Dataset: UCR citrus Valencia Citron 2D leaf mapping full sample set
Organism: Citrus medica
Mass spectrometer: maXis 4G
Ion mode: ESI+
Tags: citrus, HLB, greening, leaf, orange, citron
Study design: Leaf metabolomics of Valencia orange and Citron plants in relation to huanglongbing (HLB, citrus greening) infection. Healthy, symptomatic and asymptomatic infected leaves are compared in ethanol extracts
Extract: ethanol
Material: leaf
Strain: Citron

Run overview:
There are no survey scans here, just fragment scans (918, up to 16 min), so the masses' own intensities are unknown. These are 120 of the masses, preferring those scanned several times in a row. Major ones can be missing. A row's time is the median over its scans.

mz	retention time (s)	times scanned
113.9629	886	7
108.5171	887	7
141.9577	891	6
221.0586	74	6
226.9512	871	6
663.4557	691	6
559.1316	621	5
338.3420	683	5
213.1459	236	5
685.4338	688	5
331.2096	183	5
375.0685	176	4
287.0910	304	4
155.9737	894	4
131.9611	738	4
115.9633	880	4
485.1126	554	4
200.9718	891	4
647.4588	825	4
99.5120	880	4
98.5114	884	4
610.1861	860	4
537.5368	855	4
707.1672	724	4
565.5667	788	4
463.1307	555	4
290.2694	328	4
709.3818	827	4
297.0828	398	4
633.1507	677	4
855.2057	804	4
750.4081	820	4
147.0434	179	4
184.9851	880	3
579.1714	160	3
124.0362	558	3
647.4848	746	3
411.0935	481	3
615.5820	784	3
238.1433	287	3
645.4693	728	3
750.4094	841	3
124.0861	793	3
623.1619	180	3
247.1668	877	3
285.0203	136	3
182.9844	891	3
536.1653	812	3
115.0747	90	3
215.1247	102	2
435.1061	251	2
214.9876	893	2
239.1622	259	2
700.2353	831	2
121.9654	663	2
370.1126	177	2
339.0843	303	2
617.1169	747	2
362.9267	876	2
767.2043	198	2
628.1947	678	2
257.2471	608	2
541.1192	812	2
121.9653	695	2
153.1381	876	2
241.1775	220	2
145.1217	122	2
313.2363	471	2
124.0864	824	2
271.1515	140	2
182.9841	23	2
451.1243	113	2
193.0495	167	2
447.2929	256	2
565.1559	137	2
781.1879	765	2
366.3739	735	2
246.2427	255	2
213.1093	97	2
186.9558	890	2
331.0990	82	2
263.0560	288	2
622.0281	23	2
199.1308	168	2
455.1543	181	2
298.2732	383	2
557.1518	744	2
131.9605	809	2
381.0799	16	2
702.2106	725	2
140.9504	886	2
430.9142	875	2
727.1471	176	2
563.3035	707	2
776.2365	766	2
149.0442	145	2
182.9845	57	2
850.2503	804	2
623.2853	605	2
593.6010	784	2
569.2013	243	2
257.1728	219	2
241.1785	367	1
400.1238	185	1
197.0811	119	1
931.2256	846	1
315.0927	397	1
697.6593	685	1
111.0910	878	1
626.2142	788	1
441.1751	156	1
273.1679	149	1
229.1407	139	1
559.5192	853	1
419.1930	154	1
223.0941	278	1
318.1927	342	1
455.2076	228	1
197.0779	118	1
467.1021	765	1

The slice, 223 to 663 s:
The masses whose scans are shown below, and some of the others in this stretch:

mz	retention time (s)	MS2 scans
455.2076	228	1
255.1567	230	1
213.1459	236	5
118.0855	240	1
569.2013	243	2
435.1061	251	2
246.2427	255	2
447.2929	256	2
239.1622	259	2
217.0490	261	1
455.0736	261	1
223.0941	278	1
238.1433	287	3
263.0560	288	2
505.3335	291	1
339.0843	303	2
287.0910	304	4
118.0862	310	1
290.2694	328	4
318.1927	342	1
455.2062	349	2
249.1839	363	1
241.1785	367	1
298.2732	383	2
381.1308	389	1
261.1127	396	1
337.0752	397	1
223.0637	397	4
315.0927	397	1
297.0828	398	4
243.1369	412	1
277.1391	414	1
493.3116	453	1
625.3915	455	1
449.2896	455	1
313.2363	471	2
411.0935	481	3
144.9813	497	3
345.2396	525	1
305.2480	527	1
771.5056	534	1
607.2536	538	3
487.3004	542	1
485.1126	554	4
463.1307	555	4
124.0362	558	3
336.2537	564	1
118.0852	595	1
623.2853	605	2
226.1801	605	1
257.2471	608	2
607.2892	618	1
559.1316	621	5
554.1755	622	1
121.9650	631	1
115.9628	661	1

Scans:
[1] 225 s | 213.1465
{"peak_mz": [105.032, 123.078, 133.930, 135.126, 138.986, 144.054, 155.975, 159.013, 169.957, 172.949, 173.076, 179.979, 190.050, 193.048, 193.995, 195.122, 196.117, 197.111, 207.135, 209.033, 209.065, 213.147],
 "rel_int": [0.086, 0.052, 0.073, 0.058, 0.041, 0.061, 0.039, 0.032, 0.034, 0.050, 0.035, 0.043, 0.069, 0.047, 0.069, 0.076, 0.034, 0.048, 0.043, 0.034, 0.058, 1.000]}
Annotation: Ion formula probably C12H21O3+. A better scan would help confirm this.

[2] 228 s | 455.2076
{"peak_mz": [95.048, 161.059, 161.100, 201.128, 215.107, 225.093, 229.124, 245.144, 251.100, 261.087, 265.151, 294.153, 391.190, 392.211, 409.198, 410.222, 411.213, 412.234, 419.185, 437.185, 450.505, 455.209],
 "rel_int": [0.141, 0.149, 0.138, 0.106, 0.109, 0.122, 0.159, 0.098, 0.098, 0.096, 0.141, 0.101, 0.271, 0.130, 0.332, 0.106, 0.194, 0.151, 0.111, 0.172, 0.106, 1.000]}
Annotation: Ion formula probably C26H31O7+. A better scan would help confirm this.

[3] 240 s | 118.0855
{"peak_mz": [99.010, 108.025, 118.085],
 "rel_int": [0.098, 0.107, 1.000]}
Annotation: Ion formula probably C5H12NO2+. A better scan would help confirm this.

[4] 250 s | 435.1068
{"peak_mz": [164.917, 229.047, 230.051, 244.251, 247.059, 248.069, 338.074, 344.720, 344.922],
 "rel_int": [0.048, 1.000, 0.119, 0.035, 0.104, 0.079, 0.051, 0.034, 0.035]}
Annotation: Ion formula probably C22H20NaO8+. A better scan would help confirm this.
Assigned peaks: 247.059 C13H11O5+ loss of C9H9NaO3; 229.047 C11H10NaO4+

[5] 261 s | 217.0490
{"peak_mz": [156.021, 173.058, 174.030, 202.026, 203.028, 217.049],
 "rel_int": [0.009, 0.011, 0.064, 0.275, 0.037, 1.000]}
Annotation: [M+H]+ of C12H8O4; probably Bergapten, COc1c2ccoc2cc2oc(=O)ccc12 or a near isomer. Likely class: Coumarins and derivatives.
Assigned peaks: 217.049 C12H9O4+ (precursor); 173.058 C11H9O2+ loss of CO2
Ranked candidates for C12H8O4 [M+H]+: Bergapten, COc1c2ccoc2cc2oc(=O)ccc12 (0.45); methoxsalen, COc1c2occc2cc2ccc(=O)oc12 (0.06); 4-methoxyfuro[2,3-f]chromen-7-one, COc1cc2oc(=O)ccc2c2occc12 (0.06); other (0.43)

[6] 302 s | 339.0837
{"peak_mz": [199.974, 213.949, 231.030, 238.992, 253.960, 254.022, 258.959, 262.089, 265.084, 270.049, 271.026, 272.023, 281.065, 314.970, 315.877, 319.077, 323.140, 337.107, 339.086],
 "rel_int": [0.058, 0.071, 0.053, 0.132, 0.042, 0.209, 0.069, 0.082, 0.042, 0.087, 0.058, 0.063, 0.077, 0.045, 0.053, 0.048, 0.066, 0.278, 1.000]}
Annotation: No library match. Formula: undetermined. Precursor loses HF to 319.077, C2H2O3 to 265.084.

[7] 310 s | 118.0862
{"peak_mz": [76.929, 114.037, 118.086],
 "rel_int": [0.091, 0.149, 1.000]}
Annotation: Ion formula C5H12NO2+; adduct and structure open. A better scan would help confirm this.

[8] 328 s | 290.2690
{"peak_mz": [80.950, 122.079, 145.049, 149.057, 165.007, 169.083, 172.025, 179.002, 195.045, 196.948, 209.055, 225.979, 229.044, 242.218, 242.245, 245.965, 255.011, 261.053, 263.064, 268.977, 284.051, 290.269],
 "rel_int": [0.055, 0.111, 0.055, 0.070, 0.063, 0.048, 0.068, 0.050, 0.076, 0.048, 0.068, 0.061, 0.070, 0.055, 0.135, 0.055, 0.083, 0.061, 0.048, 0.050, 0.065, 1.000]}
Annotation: Ion formula probably C16H36NO3+.

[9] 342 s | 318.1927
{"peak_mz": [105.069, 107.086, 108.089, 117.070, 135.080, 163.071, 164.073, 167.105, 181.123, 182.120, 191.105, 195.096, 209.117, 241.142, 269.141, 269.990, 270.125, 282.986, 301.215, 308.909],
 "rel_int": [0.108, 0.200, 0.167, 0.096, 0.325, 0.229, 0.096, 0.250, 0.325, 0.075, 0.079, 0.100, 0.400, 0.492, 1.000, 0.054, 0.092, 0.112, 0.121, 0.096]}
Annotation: Ion formula C15H28NO6+; adduct and structure open. A better scan would help confirm this. Some main peaks are unassigned, so the spectrum may be mixed.

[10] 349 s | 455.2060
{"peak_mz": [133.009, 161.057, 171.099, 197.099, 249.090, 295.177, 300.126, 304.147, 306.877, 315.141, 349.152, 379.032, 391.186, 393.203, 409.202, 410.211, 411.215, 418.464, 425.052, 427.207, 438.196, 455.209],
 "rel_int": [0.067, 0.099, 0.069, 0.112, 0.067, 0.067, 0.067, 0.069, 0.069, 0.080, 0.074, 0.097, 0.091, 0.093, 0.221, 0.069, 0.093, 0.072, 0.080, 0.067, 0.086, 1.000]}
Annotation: Ion formula probably C26H31O7+.

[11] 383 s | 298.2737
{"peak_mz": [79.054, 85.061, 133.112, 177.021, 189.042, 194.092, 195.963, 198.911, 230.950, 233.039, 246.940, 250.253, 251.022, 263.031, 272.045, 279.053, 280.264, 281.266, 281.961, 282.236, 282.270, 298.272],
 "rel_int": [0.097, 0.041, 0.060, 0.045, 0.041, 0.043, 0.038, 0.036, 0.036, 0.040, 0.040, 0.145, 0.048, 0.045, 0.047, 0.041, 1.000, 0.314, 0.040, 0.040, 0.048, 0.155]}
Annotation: Ion C18H36NO2+, likely [M+H]+ of C18H35NO2; structure open.
Assigned peaks: 298.272 C18H36NO2+ (precursor); 280.264 C18H34NO+ loss of H2O; 250.253 C17H32N+ loss of CH4O2; 79.054 C6H7+

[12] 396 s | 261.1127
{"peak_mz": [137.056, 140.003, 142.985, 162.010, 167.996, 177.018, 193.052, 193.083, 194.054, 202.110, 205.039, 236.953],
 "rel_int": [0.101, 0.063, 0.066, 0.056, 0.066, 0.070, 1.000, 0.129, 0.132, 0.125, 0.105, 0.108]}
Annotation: Ion C15H17O4+, likely [M+H]+ of C15H16O4; structure open. Some main peaks are unassigned, so the spectrum may be mixed.

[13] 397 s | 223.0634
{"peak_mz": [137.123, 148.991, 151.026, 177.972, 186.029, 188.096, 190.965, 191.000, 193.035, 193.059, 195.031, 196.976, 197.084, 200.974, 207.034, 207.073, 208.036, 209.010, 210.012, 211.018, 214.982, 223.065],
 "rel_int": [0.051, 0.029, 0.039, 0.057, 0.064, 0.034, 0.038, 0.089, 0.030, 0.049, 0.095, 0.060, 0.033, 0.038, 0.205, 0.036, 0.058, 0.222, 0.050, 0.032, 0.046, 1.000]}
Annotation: Likely siloxane background ion. A better scan would help confirm this.

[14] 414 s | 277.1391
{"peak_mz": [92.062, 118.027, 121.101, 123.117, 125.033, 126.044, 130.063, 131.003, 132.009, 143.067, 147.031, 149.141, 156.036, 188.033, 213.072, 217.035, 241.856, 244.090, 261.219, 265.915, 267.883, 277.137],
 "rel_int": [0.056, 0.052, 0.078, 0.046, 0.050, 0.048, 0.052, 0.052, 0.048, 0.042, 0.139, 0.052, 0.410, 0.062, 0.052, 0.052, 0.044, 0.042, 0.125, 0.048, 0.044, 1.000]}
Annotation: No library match. Formula: undetermined.

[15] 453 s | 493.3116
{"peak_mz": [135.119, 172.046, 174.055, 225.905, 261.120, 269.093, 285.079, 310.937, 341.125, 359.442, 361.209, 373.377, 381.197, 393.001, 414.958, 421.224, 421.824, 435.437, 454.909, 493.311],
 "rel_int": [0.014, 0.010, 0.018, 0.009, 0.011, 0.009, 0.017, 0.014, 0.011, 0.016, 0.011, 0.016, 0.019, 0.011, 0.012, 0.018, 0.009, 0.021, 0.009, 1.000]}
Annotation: Ion formula C26H46NaO7+; adduct and structure open. This ion alone may not settle the call.

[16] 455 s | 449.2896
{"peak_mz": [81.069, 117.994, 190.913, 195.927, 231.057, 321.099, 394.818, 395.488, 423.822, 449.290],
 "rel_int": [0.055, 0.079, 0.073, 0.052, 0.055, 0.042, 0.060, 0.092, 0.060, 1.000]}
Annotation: Ion formula probably C24H42NaO6+. This ion alone may not settle the call.

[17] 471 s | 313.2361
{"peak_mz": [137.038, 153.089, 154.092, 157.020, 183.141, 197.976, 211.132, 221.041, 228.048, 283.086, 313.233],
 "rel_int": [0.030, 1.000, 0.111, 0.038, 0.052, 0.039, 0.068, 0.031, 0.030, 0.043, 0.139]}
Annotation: [M+Na]+ of C16H34O4; best candidate, uncertain: Luperox 101, CC(C)(C)OOC(C)(C)CCC(C)(C)OOC(C)(C)C. This ion alone may not settle the call.
Assigned peaks: 313.233 C16H34NaO4+ (precursor); 211.132 C10H20NaO3+ loss of C6H14O; 153.089 C7H14NaO2+ loss of C9H20O2

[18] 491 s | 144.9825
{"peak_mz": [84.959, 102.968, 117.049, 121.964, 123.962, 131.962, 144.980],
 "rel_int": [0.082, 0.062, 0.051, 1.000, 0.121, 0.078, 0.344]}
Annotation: Likely inorganic or metal-containing ion.

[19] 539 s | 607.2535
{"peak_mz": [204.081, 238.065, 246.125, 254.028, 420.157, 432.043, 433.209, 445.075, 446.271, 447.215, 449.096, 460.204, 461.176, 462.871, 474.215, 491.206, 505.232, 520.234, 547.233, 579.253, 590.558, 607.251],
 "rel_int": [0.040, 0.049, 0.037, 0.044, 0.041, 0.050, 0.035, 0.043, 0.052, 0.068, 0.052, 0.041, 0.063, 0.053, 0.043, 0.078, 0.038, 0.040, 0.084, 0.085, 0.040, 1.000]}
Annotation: Ion formula probably C35H35N4O6+. A better scan would help confirm this.
Assigned peaks: 607.251 C35H35N4O6+ (precursor); 547.233 C33H31N4O4+ loss of C2H4O2; 491.206 C30H27N4O3+ loss of C5H8O3; 474.215 C31H28N3O2+ loss of C4H7NO4; 460.204 C30H26N3O2+ loss of C5H9NO4; 204.081 C15H10N+

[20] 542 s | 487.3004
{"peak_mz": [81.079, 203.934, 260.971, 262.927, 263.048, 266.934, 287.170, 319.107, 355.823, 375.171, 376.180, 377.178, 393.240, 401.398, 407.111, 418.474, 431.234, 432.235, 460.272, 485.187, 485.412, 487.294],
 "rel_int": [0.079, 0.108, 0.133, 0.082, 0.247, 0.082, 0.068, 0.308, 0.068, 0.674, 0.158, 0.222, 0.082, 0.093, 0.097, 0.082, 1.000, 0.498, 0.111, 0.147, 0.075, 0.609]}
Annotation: Ion C29H44O4P+, likely [M+H]+ of C29H43O4P; structure open. A better scan would help confirm this.
Assigned peaks: 487.294 C29H44O4P+ (precursor); 431.234 C25H36O4P+ loss of C4H8; 375.171 C21H28O4P+ loss of C8H16; 319.107 C17H20O4P+ loss of C12H24
Ranked candidates for C29H43O4P [M+H]+: CC(C)(C)c1cc2c(c(C(C)(C)C)c1)OP(=O)(O)Oc1c(cc(C(C)(C)C)cc1C(C)(C)C)C2 (0.35); C=CC(C)(C)c1ccc(OP(=O)(O)Oc2ccc(C(C)(C)C)cc2C(C)(C)C)c(C(C)(C)C)c1 (0.03); other (0.62)

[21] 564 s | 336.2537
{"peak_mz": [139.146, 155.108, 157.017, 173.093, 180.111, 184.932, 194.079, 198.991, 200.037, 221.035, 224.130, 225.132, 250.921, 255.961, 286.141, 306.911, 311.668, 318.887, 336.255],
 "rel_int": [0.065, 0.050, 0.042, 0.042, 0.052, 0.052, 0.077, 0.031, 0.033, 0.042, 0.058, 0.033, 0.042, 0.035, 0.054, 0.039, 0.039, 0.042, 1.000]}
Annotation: Ion formula probably C20H34NO3+.

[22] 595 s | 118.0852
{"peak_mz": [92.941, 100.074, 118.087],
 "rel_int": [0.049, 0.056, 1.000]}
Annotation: Ion formula probably C5H12NO2+. A better scan would help confirm this.
Assigned peaks: 118.087 C5H12NO2+ (precursor); 100.074 C5H10NO+ loss of H2O

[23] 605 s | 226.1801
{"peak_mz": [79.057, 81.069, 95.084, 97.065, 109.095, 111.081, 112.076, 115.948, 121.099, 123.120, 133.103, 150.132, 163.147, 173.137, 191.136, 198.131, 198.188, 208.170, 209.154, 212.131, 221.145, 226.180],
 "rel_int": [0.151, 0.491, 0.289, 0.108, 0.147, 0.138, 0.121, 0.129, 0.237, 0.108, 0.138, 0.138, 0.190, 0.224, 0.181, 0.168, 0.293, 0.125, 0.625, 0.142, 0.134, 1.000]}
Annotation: Ion formula C13H24NO2+; adduct and structure open.

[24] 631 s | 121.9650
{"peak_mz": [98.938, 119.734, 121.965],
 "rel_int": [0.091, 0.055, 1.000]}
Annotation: Likely inorganic or metal-containing ion. A better scan would help confirm this.

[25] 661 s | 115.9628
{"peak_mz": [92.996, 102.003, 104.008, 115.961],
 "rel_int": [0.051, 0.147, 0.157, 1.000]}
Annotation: Likely inorganic or metal-containing ion. A better scan would help confirm this.

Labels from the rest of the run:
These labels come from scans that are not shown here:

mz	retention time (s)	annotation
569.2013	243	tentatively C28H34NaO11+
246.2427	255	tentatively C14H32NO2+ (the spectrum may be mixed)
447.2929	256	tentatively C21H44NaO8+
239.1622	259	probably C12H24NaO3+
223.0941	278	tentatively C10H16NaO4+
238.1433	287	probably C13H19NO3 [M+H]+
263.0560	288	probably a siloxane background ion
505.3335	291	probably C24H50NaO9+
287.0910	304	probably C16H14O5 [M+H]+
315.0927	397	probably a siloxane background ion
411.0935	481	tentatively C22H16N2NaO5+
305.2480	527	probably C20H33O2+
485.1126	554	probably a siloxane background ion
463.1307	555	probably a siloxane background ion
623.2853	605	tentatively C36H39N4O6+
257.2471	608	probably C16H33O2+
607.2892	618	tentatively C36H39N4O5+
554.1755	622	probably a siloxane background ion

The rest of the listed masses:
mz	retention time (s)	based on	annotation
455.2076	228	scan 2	tentatively C26H31O7+
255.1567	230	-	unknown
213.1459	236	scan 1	tentatively C12H21O3+
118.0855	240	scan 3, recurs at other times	tentatively C5H12NO2+ (perhaps background, or a peak's tail)
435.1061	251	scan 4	tentatively C22H20NaO8+
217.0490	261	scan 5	likely Bergapten or an isomer, C12H8O4 [M+H]+
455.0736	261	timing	probably [2M+Na]+ of the molecule that gives 217.0490 (likely Bergapten or an isomer)
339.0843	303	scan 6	unknown
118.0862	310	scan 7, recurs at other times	probably C5H12NO2+ (perhaps background, or a peak's tail)
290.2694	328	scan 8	tentatively C16H36NO3+
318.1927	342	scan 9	probably C15H28NO6+ (the spectrum may be mixed)
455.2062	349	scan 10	tentatively C26H31O7+
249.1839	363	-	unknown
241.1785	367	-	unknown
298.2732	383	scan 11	probably C18H35NO2 [M+H]+
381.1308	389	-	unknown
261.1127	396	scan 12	probably C15H16O4 [M+H]+ (the spectrum may be mixed)
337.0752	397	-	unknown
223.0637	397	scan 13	probably a siloxane background ion
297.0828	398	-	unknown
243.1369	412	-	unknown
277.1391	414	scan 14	unknown
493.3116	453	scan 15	probably C26H46NaO7+
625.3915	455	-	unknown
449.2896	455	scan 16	tentatively C24H42NaO6+
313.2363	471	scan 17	tentatively Luperox 101, C16H34O4 [M+Na]+, usually a lab contaminant
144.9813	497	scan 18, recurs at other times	probably an inorganic or metal-containing ion (perhaps background, or a peak's tail)
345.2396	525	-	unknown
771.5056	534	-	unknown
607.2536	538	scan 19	tentatively C35H35N4O6+
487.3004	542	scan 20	probably C29H43O4P [M+H]+
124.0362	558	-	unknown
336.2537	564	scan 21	tentatively C20H34NO3+
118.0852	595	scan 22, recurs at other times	tentatively C5H12NO2+ (perhaps background, or a peak's tail)
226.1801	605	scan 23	probably C13H24NO2+
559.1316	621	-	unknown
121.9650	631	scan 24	probably an inorganic or metal-containing ion
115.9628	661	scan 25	probably an inorganic or metal-containing ion

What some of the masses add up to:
- At 261 s, 2 masses probably come from one molecule, likely Bergapten or an isomer (C12H8O4): 217.0490 [M+H]+ and 455.0736 [2M+Na]+.